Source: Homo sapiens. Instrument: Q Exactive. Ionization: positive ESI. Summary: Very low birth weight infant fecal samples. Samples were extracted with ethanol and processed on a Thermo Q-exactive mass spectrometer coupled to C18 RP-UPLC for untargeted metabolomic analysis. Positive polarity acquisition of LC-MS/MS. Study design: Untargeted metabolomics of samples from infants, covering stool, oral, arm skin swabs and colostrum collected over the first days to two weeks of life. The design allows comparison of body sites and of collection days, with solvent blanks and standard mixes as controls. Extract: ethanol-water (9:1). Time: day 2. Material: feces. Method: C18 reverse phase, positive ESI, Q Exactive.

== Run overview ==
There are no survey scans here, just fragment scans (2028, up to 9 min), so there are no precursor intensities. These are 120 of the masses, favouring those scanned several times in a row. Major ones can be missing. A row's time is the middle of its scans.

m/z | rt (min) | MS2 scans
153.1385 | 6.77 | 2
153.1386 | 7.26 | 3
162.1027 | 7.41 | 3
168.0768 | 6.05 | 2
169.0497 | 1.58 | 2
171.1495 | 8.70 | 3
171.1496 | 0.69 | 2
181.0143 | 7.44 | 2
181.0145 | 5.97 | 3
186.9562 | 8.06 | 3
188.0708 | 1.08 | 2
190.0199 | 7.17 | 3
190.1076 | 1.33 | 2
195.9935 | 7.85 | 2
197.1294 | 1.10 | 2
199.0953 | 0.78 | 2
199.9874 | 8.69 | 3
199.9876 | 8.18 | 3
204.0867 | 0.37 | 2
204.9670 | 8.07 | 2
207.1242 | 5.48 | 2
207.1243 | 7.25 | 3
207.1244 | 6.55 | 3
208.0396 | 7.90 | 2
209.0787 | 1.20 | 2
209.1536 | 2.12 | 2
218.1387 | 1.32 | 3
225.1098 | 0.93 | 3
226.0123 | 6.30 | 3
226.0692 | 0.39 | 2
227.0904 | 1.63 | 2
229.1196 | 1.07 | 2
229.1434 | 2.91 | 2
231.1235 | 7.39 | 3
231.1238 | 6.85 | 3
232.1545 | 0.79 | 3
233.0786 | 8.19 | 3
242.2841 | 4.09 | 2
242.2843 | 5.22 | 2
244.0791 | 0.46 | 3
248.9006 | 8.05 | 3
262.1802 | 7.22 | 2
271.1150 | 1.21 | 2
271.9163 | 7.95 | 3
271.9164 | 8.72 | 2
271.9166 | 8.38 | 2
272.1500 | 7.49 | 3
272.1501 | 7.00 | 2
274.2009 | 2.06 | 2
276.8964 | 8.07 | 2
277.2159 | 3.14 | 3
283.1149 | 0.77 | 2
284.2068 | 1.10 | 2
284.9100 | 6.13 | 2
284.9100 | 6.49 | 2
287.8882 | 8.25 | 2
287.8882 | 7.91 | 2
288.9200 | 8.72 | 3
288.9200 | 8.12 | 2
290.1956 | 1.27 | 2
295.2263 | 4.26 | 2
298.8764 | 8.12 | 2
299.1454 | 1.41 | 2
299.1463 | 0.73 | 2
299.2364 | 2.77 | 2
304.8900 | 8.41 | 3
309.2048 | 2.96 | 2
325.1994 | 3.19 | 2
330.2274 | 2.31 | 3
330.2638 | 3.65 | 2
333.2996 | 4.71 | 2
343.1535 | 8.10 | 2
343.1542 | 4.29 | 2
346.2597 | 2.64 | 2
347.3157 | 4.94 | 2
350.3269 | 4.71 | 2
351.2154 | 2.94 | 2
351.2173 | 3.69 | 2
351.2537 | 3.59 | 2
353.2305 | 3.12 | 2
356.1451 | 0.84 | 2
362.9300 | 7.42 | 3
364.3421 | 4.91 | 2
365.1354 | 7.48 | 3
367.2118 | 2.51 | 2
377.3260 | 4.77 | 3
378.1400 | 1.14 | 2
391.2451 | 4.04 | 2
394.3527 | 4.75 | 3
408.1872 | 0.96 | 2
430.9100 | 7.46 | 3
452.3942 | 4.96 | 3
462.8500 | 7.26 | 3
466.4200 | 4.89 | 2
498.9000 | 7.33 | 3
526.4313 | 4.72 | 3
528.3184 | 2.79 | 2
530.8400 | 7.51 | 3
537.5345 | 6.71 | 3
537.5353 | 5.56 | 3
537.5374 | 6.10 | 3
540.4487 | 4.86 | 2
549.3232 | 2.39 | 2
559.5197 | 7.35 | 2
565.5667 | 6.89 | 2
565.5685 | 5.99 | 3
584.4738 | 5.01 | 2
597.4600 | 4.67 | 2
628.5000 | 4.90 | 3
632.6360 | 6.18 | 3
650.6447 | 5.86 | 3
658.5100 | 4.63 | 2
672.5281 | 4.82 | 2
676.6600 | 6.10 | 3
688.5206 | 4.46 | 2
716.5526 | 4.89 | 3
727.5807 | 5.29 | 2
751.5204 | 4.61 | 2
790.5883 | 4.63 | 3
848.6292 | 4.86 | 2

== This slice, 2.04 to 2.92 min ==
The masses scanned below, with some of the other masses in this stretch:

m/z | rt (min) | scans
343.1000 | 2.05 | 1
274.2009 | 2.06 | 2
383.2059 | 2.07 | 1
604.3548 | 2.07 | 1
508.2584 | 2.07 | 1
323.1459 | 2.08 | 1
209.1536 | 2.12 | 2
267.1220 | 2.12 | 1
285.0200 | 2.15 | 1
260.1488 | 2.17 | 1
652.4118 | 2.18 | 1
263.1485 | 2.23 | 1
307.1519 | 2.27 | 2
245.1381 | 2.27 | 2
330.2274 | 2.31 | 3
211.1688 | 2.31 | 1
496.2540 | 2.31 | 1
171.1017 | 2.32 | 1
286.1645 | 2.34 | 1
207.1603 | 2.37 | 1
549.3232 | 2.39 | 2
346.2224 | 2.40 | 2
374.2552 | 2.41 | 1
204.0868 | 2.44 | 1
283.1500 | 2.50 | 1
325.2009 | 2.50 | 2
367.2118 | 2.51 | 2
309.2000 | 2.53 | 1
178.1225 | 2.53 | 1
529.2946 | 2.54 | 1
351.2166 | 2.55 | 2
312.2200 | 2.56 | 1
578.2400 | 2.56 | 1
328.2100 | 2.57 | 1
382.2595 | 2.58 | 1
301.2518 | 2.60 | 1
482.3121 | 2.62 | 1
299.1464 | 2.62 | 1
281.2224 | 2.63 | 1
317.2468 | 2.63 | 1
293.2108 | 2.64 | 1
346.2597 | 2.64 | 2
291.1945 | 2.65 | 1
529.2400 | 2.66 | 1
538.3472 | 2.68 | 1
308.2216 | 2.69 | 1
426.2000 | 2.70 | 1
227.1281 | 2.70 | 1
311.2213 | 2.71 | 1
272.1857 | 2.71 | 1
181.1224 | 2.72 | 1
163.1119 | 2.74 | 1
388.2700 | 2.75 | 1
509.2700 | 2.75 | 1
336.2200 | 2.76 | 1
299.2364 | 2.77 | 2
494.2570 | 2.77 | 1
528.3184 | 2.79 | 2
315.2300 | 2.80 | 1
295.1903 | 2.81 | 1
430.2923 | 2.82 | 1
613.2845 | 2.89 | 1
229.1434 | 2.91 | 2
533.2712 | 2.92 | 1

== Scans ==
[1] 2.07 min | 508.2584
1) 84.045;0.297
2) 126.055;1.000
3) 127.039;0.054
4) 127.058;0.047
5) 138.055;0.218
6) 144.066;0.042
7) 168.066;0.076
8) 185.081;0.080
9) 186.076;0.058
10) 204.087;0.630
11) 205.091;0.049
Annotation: Tentative composition C26H38NO9+. Confidence 0.59.
Chance of each structure for C26H37NO9 [M+H]+: CC(=O)NC1C(OC2C(O)C(O)C3(C)CCC4c5ccc(O)cc5CCC4C23)OC(CO)C(O)C1O: 27%; CC(=O)NC1C(OC2C(O)C(O)C3C4CCc5cc(O)ccc5C4CCC23C)OC(CO)C(O)C1O (in silico): 4%; CC(=O)NC1C(OC2C(O)C3C4CCc5cc(O)ccc5C4CCC3(C)C2O)OC(CO)C(O)C1O (in silico): 3%; none of these: 66%
Annotated peaks: 84.045 C4H6NO+; 126.055 C6H8NO2+; 127.039 C6H7O3+; 138.055 C7H8NO2+; 144.066 C6H10NO3+; 168.066 C8H10NO3+; 185.081 C9H13O4+; 186.076 C8H12NO4+; 204.087 C8H14NO5+

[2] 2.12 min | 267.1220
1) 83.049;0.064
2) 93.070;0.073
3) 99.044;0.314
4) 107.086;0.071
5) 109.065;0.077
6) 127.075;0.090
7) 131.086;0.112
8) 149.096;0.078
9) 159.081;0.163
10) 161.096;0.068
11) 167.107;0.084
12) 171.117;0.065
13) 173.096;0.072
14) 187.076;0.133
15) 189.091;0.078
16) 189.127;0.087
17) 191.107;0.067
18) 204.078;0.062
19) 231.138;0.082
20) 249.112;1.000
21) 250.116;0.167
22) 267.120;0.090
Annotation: The ion is C14H19O5+. Confidence 0.99.
Annotated peaks: 83.049 C5H7O+; 93.070 C7H9+; 99.044 C5H7O2+; 107.086 C8H11+; 109.065 C7H9O+; 127.075 C7H11O2+; 131.086 C10H11+; 149.096 C10H13O+; 159.081 C11H11O+; 161.096 C11H13O+; 167.107 C10H15O2+; 171.117 C13H15+ (CH4O5 lost); 173.096 C12H13O+ (C2H6O4 lost); 187.076 C12H11O2+; 189.091 C12H13O2+ (C2H6O3 lost); 189.127 C13H17O+ (CH2O4 lost); 191.107 C12H15O2+ (C2H4O3 lost); 249.112 C14H17O4+ (H2O lost); 267.120 C14H19O5+ precursor

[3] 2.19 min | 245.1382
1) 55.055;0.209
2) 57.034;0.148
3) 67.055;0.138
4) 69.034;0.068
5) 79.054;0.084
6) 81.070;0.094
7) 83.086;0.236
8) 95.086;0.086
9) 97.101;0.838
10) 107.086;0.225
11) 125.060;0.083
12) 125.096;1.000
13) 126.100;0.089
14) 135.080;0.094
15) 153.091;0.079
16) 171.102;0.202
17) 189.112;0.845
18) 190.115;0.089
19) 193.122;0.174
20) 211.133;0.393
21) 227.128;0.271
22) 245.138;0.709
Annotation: Level 3: related to the [M+H]+ ion of Diethyl 2-methyl-3-oxosuccinate, CCOC(=O)C(=O)C(C)C(=O)OCC, with +C3H6 (+42.0470 Da). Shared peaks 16, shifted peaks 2. Ion C12H21O5+, neutral C12H20O5. The formula is firmer than the structure.
Annotated peaks: 55.055 C4H7+; 57.034 C3H5O+; 67.055 C5H7+; 69.034 C4H5O+; 79.054 C6H7+; 81.070 C6H9+; 83.086 C6H11+; 97.101 C7H13+; 107.086 C8H11+; 125.096 C8H13O+; 135.080 C9H11O+; 153.091 C9H13O2+ (C3H8O3 lost); 171.102 C9H15O3+ (C3H6O2 lost); 189.112 C9H17O4+ (C3H4O lost); 245.138 C12H21O5+ precursor

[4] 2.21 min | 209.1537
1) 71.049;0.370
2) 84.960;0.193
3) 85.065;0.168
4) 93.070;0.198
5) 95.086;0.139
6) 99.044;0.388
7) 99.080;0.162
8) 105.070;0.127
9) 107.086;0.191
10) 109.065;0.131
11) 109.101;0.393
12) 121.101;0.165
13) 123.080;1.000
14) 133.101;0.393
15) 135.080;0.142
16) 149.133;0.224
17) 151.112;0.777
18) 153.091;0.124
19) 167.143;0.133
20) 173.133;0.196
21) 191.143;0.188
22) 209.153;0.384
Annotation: The ion is C13H21O2+. Confidence 1.00.
Annotated peaks: 71.049 C4H7O+; 85.065 C5H9O+; 93.070 C7H9+; 95.086 C7H11+; 99.044 C5H7O2+; 99.080 C6H11O+; 105.070 C8H9+; 107.086 C8H11+; 109.065 C7H9O+; 109.101 C8H13+; 121.101 C9H13+ (C4H8O2 lost); 123.080 C8H11O+ (C5H10O lost); 133.101 C10H13+ (C3H8O2 lost); 135.080 C9H11O+ (C4H10O lost); 149.133 C11H17+ (C2H4O2 lost); 151.112 C10H15O+ (C3H6O lost); 153.091 C9H13O2+ (C4H8 lost); 167.143 C11H19O+ (C2H2O lost); 173.133 C13H17+ (2 H2O lost); 191.143 C13H19O+ (H2O lost); 209.153 C13H21O2+ precursor

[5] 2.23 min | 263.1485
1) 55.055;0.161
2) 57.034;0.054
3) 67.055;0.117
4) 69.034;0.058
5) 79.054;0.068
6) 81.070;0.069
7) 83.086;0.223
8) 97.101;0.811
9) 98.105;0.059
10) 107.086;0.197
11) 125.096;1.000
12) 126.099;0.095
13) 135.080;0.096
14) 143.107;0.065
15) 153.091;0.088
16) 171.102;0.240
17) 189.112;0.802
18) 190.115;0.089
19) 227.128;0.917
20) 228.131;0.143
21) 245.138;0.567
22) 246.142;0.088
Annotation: [M+H]+ of C12H22O6. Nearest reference: MG 9:1;O2; the fit is partial.
Annotated peaks: 55.055 C4H7+; 57.034 C3H5O+; 67.055 C5H7+; 69.034 C4H5O+; 79.054 C6H7+; 81.070 C6H9+; 83.086 C6H11+; 97.101 C7H13+; 107.086 C8H11+; 125.096 C8H13O+; 135.080 C9H11O+; 143.107 C8H15O2+; 153.091 C9H13O2+; 171.102 C9H15O3+ (C3H8O3 lost); 189.112 C9H17O4+ (C3H6O2 lost); 227.128 C12H19O4+ (2 H2O lost); 245.138 C12H21O5+ (H2O lost)

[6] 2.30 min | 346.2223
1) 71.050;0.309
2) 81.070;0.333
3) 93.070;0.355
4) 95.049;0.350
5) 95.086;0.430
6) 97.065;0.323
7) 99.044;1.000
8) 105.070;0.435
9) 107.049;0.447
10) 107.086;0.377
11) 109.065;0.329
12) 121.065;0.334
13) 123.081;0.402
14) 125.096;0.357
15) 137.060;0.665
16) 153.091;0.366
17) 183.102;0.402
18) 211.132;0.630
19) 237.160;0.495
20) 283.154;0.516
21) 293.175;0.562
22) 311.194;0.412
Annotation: The ion is C17H32NO6+. Confidence 0.99.
Annotated peaks: 71.050 C4H7O+; 81.070 C6H9+; 93.070 C7H9+; 95.049 C6H7O+; 95.086 C7H11+; 97.065 C6H9O+; 99.044 C5H7O2+; 105.070 C8H9+; 107.049 C7H7O+; 107.086 C8H11+; 109.065 C7H9O+; 121.065 C8H9O+; 123.081 C8H11O+; 125.096 C8H13O+; 137.060 C8H9O2+; 153.091 C9H13O2+; 183.102 C10H15O3+; 211.132 C12H19O3+; 283.154 C15H23O5+; 293.175 C17H25O4+ (2 H2O + NH3 lost)

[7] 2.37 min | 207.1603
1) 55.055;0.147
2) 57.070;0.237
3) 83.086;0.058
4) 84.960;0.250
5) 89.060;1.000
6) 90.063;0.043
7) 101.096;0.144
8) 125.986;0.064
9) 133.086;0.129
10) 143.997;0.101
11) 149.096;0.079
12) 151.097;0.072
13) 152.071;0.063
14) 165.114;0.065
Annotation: Likely Triethylene glycol monobutyl ether, CCCCOCCOCCOCCO (C10H22O4, [M+H]+). Confidence 0.86. Class: Organooxygen compounds.
Chance of each structure for C10H22O4 [M+H]+: Triethylene glycol monobutyl ether, CCCCOCCOCCOCCO: 86%; none of these: 14%
Annotated peaks: 55.055 C4H7+; 57.070 C4H9+; 83.086 C6H11+; 89.060 C4H9O2+; 101.096 C6H13O+; 133.086 C6H13O3+ (C4H10O lost); 151.097 C6H15O4+ (C4H8 lost)

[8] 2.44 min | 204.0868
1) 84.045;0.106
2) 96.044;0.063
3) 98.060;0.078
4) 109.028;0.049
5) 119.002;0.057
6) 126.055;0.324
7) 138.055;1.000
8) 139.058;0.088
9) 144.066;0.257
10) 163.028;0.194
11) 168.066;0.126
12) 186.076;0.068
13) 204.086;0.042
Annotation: [M+H-H2O]+ of C8H15NO6; probably N-acetylglucosamine, CC(=O)NC1C(O)OC(CO)C(O)C1O or a near isomer. Confidence 0.71.
Chance of each structure: N-acetylglucosamine, CC(=O)NC1C(O)OC(CO)C(O)C1O as [M+H-H2O]+: 27%; N-Acetyl-D-Mannosamine, CC(=O)NC(C=O)C(O)C(O)C(O)CO as [M+H-H2O]+: 12%; CC(=O)NC1C2OCC(O2)C(O)C1O as [M+H]+: 10%; CC(=O)NC1C(O)C(O)OC(CO)C1O as [M+H-H2O]+: 4%; none of these: 47%
Annotated peaks: 84.045 C4H6NO+; 96.044 C5H6NO+; 98.060 C5H8NO+; 109.028 C6H5O2+; 126.055 C6H8NO2+ (C2H6O3 lost); 138.055 C7H8NO2+; 144.066 C6H10NO3+ (C2H4O2 lost); 168.066 C8H10NO3+ (2 H2O lost); 186.076 C8H12NO4+ (H2O lost); 204.086 C8H14NO5+ precursor

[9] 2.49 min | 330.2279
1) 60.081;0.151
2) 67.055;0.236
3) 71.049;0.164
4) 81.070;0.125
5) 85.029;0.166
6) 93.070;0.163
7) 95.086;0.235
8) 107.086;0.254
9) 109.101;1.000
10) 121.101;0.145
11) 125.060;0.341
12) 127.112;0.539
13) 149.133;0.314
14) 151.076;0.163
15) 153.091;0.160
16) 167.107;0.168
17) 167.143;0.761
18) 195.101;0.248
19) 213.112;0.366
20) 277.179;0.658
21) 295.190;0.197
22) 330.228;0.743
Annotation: The ion is C17H32NO5+. Confidence 0.93.
Annotated peaks: 67.055 C5H7+; 71.049 C4H7O+; 81.070 C6H9+; 85.029 C4H5O2+; 93.070 C7H9+; 95.086 C7H11+; 107.086 C8H11+; 109.101 C8H13+; 121.101 C9H13+; 125.060 C7H9O2+; 127.112 C8H15O+; 149.133 C11H17+; 151.076 C9H11O2+; 153.091 C9H13O2+; 167.107 C10H15O2+; 167.143 C11H19O+; 213.112 C11H17O4+; 277.179 C17H25O3+ (2 H2O + NH3 lost); 295.190 C17H27O4+ (H2O + NH3 lost); 330.228 C17H32NO5+ precursor

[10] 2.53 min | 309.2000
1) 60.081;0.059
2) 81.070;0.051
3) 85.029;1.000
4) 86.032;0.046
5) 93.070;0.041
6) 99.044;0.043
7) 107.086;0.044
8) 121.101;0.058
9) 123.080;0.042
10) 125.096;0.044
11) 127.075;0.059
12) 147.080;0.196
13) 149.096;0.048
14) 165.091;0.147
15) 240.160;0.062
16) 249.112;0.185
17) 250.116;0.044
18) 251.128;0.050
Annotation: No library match. Formula: undetermined. By mass alone: 121.101 C9H13+, 85.029 C4H5O2+, 81.070 C6H9+, 60.081 C3H10N+. Possible markers: 85.029 (the acylcarnitine marker).

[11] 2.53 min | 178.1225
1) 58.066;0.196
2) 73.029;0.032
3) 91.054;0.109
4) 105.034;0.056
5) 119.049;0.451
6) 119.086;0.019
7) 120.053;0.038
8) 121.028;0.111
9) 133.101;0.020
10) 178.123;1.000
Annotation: The ion is C11H16NO+. Confidence 1.00.
Chance of each structure for C11H16NO [M]+: trimethyl(phenacyl)azanium, C[N+](C)(C)CC(=O)c1ccccc1: 22%; (2-formylphenyl)methyl-trimethylazanium, C[N+](C)(C)Cc1ccccc1C=O: 6%; (3-formylphenyl)methyl-trimethylazanium, C[N+](C)(C)Cc1cccc(C=O)c1: 5%; none of these: 67%
Annotated peaks: 58.066 C3H8N+; 91.054 C7H7+ (C4H9NO lost); 105.034 C7H5O+ (C4H11N lost); 119.049 C8H7O+ (C3H9N lost); 119.086 C9H11+ (C2H5NO lost); 133.101 C10H13+ (CH3NO lost); 178.123 C11H16NO+ precursor

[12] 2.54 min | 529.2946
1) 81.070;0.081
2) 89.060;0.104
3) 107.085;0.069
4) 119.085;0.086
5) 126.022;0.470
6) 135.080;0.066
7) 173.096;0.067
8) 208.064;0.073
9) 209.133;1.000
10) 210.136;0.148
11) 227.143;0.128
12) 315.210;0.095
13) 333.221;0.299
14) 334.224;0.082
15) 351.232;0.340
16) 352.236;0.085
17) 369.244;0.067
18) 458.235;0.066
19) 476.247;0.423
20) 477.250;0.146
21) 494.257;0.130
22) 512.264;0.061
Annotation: Ion C26H45N2O7S+, likely [M+NH4]+ of C26H41NO7S; structure open. Confidence 0.95.
Annotated peaks: 81.070 C6H9+; 107.085 C8H11+; 119.085 C9H11+; 126.022 C2H8NO3S+; 135.080 C9H11O+; 173.096 C12H13O+; 208.064 C7H14NO4S+; 227.143 C16H19O+; 458.235 C26H36NO4S+; 476.247 C26H38NO5S+ (2 H2O + NH3 lost); 494.257 C26H40NO6S+ (H2O + NH3 lost); 512.264 C26H42NO7S+ (NH3 lost)

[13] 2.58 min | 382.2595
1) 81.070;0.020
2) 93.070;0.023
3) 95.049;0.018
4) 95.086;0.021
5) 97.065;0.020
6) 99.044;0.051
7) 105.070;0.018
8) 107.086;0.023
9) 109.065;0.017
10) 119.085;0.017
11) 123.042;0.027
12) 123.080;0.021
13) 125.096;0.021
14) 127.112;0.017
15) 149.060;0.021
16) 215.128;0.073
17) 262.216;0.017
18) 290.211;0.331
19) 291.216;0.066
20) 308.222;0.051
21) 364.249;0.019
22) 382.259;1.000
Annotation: Tentative composition C21H36NO5+. Confidence 0.73.
Annotated peaks: 81.070 C6H9+; 93.070 C7H9+; 95.049 C6H7O+; 95.086 C7H11+; 97.065 C6H9O+; 99.044 C5H7O2+; 105.070 C8H9+; 107.086 C8H11+; 109.065 C7H9O+; 119.085 C9H11+; 123.080 C8H11O+; 125.096 C8H13O+; 127.112 C8H15O+; 149.060 C9H9O2+; 215.128 C11H19O4+; 262.216 C17H28NO+; 290.211 C18H28NO2+ (C3H8O3 lost); 308.222 C18H30NO3+ (C3H6O2 lost); 364.249 C21H34NO4+ (H2O lost); 382.259 C21H36NO5+ precursor

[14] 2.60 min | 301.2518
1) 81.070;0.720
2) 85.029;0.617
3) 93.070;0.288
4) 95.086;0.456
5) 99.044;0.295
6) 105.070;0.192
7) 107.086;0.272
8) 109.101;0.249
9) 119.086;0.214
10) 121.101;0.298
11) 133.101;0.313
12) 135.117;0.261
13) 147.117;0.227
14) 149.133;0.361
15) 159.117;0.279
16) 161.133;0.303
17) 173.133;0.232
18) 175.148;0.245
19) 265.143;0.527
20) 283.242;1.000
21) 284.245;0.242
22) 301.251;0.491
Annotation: The ion is C21H33O+. Confidence 0.99.
Annotated peaks: 81.070 C6H9+; 93.070 C7H9+; 95.086 C7H11+; 105.070 C8H9+; 107.086 C8H11+; 109.101 C8H13+; 119.086 C9H11+; 121.101 C9H13+; 133.101 C10H13+; 135.117 C10H15+; 147.117 C11H15+; 149.133 C11H17+; 159.117 C12H15+; 161.133 C12H17+; 173.133 C13H17+; 175.148 C13H19+; 283.242 C21H31+ (H2O lost); 301.251 C21H33O+ precursor

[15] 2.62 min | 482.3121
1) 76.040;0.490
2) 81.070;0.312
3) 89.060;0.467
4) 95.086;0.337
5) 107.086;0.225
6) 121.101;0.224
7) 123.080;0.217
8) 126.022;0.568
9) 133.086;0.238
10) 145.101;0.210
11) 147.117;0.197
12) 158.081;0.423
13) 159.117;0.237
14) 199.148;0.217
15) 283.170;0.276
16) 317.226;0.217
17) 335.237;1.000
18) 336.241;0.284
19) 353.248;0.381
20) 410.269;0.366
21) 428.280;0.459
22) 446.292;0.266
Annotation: Ion C26H44NO7+, likely [M+H]+ of C26H43NO7; structure open. Confidence 0.93. Class: Steroids and steroid derivatives.
Annotated peaks: 76.040 C2H6NO2+; 81.070 C6H9+; 95.086 C7H11+; 107.086 C8H11+; 121.101 C9H13+; 123.080 C8H11O+; 145.101 C11H13+; 147.117 C11H15+; 158.081 C7H12NO3+; 159.117 C12H15+; 199.148 C15H19+; 317.226 C24H29+; 335.237 C24H31O+; 353.248 C24H33O2+; 410.269 C26H36NO3+; 428.280 C26H38NO4+ (3 H2O lost); 446.292 C26H40NO5+ (2 H2O lost)

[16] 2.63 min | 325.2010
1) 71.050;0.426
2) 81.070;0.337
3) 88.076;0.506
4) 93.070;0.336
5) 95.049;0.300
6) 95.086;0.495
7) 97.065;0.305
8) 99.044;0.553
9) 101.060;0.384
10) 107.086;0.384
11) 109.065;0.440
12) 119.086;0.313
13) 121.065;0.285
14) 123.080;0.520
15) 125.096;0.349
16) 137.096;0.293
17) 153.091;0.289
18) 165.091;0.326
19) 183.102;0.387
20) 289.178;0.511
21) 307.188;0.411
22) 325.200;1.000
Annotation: The ion is C18H29O5+. Confidence 1.00.
Annotated peaks: 71.050 C4H7O+; 81.070 C6H9+; 93.070 C7H9+; 95.049 C6H7O+; 95.086 C7H11+; 97.065 C6H9O+; 99.044 C5H7O2+; 101.060 C5H9O2+; 107.086 C8H11+; 109.065 C7H9O+; 119.086 C9H11+; 121.065 C8H9O+; 123.080 C8H11O+; 125.096 C8H13O+; 137.096 C9H13O+; 153.091 C9H13O2+; 165.091 C10H13O2+; 183.102 C10H15O3+; 289.178 C18H25O3+ (2 H2O lost); 325.200 C18H29O5+ precursor

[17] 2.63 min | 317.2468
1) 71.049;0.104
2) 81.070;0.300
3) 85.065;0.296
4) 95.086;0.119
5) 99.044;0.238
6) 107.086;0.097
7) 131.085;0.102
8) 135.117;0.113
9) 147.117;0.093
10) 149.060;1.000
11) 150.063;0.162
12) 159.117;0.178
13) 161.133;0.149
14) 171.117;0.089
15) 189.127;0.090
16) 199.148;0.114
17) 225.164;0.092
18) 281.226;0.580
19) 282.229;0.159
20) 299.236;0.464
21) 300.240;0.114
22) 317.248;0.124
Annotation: The ion is C21H33O2+. Confidence 1.00.
Annotated peaks: 71.049 C4H7O+; 81.070 C6H9+; 85.065 C5H9O+; 95.086 C7H11+; 99.044 C5H7O2+; 107.086 C8H11+; 131.085 C10H11+; 135.117 C10H15+; 147.117 C11H15+; 149.060 C9H9O2+; 159.117 C12H15+; 161.133 C12H17+; 171.117 C13H15+; 189.127 C13H17O+; 199.148 C15H19+; 281.226 C21H29+ (2 H2O lost); 299.236 C21H31O+ (H2O lost); 317.248 C21H33O2+ precursor

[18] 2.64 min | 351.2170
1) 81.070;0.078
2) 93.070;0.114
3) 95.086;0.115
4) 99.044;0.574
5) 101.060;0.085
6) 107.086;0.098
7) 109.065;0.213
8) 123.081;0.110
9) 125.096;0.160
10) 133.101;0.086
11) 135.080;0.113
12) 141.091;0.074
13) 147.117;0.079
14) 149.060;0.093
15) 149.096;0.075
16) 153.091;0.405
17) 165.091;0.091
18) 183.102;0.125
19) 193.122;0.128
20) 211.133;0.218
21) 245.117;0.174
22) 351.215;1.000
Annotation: The ion is C20H31O5+. Confidence 1.00.
Annotated peaks: 81.070 C6H9+; 93.070 C7H9+; 95.086 C7H11+; 99.044 C5H7O2+; 101.060 C5H9O2+; 107.086 C8H11+; 109.065 C7H9O+; 123.081 C8H11O+; 125.096 C8H13O+; 133.101 C10H13+; 135.080 C9H11O+; 141.091 C8H13O2+; 147.117 C11H15+; 149.060 C9H9O2+; 149.096 C10H13O+; 153.091 C9H13O2+; 165.091 C10H13O2+; 183.102 C10H15O3+; 193.122 C12H17O2+; 211.133 C12H19O3+; 351.215 C20H31O5+ precursor

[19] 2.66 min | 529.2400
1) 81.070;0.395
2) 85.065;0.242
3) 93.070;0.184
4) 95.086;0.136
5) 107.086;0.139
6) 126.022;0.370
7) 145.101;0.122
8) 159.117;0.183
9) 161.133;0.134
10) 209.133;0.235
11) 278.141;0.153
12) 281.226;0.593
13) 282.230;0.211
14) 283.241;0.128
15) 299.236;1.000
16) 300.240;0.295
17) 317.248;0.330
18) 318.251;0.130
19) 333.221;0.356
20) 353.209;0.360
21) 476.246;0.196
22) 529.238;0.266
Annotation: Ion C27H38NaO9+, likely [M+Na]+ of C27H38O9; structure open. Another ion of the same compound would help confirm this. Confidence 0.88.
Annotated peaks: 81.070 C6H9+; 85.065 C5H9O+; 93.070 C7H9+; 95.086 C7H11+; 107.086 C8H11+; 145.101 C11H13+; 159.117 C12H15+; 161.133 C12H17+; 209.133 C16H17+; 353.209 C21H30NaO3+; 529.238 C27H38NaO9+ precursor

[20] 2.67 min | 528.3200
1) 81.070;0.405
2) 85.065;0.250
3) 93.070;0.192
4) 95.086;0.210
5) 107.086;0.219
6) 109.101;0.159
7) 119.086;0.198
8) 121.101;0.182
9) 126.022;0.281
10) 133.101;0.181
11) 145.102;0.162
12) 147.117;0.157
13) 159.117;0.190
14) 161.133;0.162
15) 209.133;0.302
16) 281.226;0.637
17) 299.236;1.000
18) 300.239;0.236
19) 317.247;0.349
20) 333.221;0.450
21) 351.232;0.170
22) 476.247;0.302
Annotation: Ion C27H46NO9+, likely [M+NH4]+ of C27H42O9; structure open. Confidence 0.92. Class: Steroids and steroid derivatives.
Annotated peaks: 81.070 C6H9+; 85.065 C5H9O+; 93.070 C7H9+; 95.086 C7H11+; 107.086 C8H11+; 109.101 C8H13+; 119.086 C9H11+; 121.101 C9H13+; 133.101 C10H13+; 145.102 C11H13+; 147.117 C11H15+; 159.117 C12H15+; 161.133 C12H17+; 209.133 C16H17+; 281.226 C21H29+; 299.236 C21H31O+; 317.247 C21H33O2+; 333.221 C24H29O+; 351.232 C24H31O2+

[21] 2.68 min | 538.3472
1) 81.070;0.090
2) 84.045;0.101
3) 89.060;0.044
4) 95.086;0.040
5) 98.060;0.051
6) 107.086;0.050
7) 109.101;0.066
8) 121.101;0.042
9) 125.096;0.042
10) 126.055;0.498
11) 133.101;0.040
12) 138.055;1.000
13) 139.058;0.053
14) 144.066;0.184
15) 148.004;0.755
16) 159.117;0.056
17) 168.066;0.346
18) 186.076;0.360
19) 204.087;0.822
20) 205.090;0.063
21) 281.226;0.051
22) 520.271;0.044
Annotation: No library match. Formula: undetermined. By mass alone: 159.117 C12H15+, 144.066 C6H10NO3+, 109.101 C8H13+, 107.086 C8H11+, 84.045 C4H6NO+, 81.070 C6H9+.

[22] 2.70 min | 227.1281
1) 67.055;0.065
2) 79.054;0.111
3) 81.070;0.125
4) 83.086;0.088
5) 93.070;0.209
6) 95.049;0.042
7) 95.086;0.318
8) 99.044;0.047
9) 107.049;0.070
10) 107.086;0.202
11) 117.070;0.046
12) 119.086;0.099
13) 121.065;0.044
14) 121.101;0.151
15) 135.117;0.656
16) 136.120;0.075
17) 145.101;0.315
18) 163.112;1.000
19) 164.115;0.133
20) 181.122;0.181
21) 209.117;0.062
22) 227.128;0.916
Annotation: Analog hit: Dodecanedioic acid | O=C(O)CCCCCCCCCCC(=O)O | [M+H]+ | delta -4.0313 | -H4. (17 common, 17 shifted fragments) That gives C12H18O4 ([M+H]+). Treat the relationship as a lead only.
Annotated peaks: 67.055 C5H7+; 79.054 C6H7+; 81.070 C6H9+; 83.086 C6H11+; 93.070 C7H9+; 95.049 C6H7O+; 95.086 C7H11+; 107.049 C7H7O+; 107.086 C8H11+; 117.070 C9H9+; 119.086 C9H11+; 121.065 C8H9O+; 121.101 C9H13+; 135.117 C10H15+ (C2H4O4 lost); 145.101 C11H13+; 163.112 C11H15O+ (CH2O2 + H2O lost); 181.122 C11H17O2+ (CH2O2 lost); 209.117 C12H17O3+ (H2O lost); 227.128 C12H19O4+ precursor

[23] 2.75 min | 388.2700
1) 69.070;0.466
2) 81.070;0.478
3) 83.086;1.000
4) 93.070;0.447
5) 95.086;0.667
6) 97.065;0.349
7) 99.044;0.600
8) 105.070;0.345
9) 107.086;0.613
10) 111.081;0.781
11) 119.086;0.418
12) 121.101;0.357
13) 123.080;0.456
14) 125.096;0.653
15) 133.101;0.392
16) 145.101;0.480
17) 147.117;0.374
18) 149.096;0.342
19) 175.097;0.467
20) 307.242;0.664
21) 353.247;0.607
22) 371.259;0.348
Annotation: Tentative composition C20H38NO6+. Another ion of the same compound would help confirm this. Confidence 0.78.
Annotated peaks: 69.070 C5H9+; 81.070 C6H9+; 83.086 C6H11+; 93.070 C7H9+; 95.086 C7H11+; 97.065 C6H9O+; 99.044 C5H7O2+; 105.070 C8H9+; 107.086 C8H11+; 111.081 C7H11O+; 119.086 C9H11+; 121.101 C9H13+; 123.080 C8H11O+; 125.096 C8H13O+; 133.101 C10H13+; 145.101 C11H13+; 147.117 C11H15+; 149.096 C10H13O+; 175.097 C8H15O4+

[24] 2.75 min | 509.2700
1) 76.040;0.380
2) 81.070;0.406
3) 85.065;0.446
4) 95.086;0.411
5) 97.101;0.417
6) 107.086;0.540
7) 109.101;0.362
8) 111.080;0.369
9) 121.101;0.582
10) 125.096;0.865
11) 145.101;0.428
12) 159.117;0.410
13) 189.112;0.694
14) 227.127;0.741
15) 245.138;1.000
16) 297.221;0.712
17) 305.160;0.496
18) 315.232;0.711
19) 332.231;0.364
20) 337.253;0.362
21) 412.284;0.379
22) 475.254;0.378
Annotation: Tentative composition C25H42NaO9+. Another ion of the same compound would help confirm this. Confidence 0.59.
Annotated peaks: 81.070 C6H9+; 85.065 C5H9O+; 95.086 C7H11+; 97.101 C7H13+; 107.086 C8H11+; 109.101 C8H13+; 111.080 C7H11O+; 121.101 C9H13+; 125.096 C8H13O+; 145.101 C11H13+; 159.117 C12H15+; 189.112 C9H17O4+; 245.138 C12H21O5+; 297.221 C19H30NaO+; 305.160 C14H25O7+; 337.253 C24H33O+; 412.284 C23H40O6+•

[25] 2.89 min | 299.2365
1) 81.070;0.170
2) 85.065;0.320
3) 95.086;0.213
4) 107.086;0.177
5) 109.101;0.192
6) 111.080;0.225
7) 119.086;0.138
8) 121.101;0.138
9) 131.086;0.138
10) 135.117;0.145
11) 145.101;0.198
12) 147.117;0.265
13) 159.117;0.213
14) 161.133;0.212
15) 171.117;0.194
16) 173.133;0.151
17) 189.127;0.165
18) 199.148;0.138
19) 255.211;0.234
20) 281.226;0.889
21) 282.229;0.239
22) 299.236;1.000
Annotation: The ion is C21H31O+. Confidence 1.00.
Annotated peaks: 81.070 C6H9+; 85.065 C5H9O+; 95.086 C7H11+; 107.086 C8H11+; 109.101 C8H13+; 111.080 C7H11O+; 119.086 C9H11+; 121.101 C9H13+; 131.086 C10H11+; 135.117 C10H15+; 145.101 C11H13+; 147.117 C11H15+; 159.117 C12H15+; 161.133 C12H17+; 171.117 C13H15+; 173.133 C13H17+; 189.127 C13H17O+; 199.148 C15H19+; 255.211 C19H27+ (C2H4O lost); 281.226 C21H29+ (H2O lost); 299.236 C21H31O+ precursor

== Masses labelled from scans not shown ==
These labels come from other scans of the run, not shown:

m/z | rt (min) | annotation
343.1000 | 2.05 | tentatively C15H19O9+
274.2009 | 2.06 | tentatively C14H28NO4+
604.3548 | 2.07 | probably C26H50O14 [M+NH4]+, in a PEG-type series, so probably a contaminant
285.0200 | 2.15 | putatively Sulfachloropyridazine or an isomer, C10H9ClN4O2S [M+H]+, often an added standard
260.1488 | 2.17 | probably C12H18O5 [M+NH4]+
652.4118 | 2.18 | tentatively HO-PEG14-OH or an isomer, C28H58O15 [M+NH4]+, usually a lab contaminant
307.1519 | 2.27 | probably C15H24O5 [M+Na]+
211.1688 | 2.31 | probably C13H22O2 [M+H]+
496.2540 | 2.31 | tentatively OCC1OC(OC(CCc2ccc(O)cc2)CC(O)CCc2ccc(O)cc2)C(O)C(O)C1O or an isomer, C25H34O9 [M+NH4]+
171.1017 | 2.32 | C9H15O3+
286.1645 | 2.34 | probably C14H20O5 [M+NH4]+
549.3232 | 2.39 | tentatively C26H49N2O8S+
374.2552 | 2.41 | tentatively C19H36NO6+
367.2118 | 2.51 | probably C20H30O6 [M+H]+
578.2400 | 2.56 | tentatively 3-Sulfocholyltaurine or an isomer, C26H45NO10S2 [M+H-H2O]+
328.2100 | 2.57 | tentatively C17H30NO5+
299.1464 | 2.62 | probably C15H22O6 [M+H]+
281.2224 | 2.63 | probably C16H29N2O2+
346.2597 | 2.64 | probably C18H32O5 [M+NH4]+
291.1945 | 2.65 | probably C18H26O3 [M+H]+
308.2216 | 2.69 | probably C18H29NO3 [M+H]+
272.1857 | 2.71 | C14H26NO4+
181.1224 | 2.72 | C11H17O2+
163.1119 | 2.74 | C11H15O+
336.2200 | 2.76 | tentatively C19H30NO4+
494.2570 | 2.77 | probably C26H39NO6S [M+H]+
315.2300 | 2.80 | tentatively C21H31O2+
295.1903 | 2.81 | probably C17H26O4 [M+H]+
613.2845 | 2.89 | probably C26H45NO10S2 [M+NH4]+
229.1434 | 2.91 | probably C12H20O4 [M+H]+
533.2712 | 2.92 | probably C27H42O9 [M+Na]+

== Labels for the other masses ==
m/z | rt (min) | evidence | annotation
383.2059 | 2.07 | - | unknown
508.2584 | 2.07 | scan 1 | tentatively C26H38NO9+
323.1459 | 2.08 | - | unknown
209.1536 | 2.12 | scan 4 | C13H21O2+
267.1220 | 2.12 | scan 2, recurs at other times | C14H19O5+ (perhaps background, or a peak's tail)
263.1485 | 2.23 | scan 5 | tentatively MG 9:1;O2 or an isomer, C12H22O6 [M+H]+
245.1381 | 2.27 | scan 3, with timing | probably [M+H-H2O]+ of the molecule that gives 263.1485 (tentatively MG 9:1;O2 or an isomer)
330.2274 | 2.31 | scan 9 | C17H32NO5+
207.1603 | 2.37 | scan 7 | likely Triethylene glycol monobutyl ether, C10H22O4 [M+H]+, usually a lab contaminant
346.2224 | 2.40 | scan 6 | C17H32NO6+
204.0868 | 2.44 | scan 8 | likely N-acetylglucosamine or an isomer, C8H15NO6 [M+H-H2O]+
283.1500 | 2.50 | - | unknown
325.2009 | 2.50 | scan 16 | C18H29O5+
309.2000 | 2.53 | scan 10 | unknown
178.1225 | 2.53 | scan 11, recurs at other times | C11H16NO+ (perhaps background, or a peak's tail)
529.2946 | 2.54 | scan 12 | probably C26H41NO7S [M+NH4]+
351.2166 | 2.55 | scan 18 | C20H31O5+
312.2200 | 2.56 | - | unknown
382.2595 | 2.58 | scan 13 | tentatively C21H36NO5+
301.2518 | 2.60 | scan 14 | C21H33O+
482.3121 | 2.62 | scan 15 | probably C26H43NO7 [M+H]+
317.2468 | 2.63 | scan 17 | C21H33O2+
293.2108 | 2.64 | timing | probably [M+H-2H2O]+ of the molecule that gives 346.2597 (C18H32O5)
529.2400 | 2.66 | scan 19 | probably C27H38O9 [M+Na]+
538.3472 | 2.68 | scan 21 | unknown
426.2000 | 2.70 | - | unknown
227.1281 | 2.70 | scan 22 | probably C12H18O4 [M+H]+
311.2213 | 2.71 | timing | probably [M+H-H2O]+ of the molecule that gives 346.2597 (C18H32O5)
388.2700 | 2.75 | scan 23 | tentatively C20H38NO6+
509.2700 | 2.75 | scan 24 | tentatively C25H42NaO9+
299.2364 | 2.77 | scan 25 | C21H31O+
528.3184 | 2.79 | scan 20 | probably C27H42O9 [M+NH4]+
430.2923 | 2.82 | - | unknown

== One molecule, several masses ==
- At 2.23 min, 2 masses probably come from one molecule, tentatively MG 9:1;O2 or an isomer (C12H22O6): 263.1485 [M+H]+ and 245.1381 [M+H-H2O]+.
- At 2.64 min, 3 masses probably come from one molecule, C18H32O5: 346.2597 [M+NH4]+, 311.2213 [M+H-H2O]+ and 293.2108 [M+H-2H2O]+.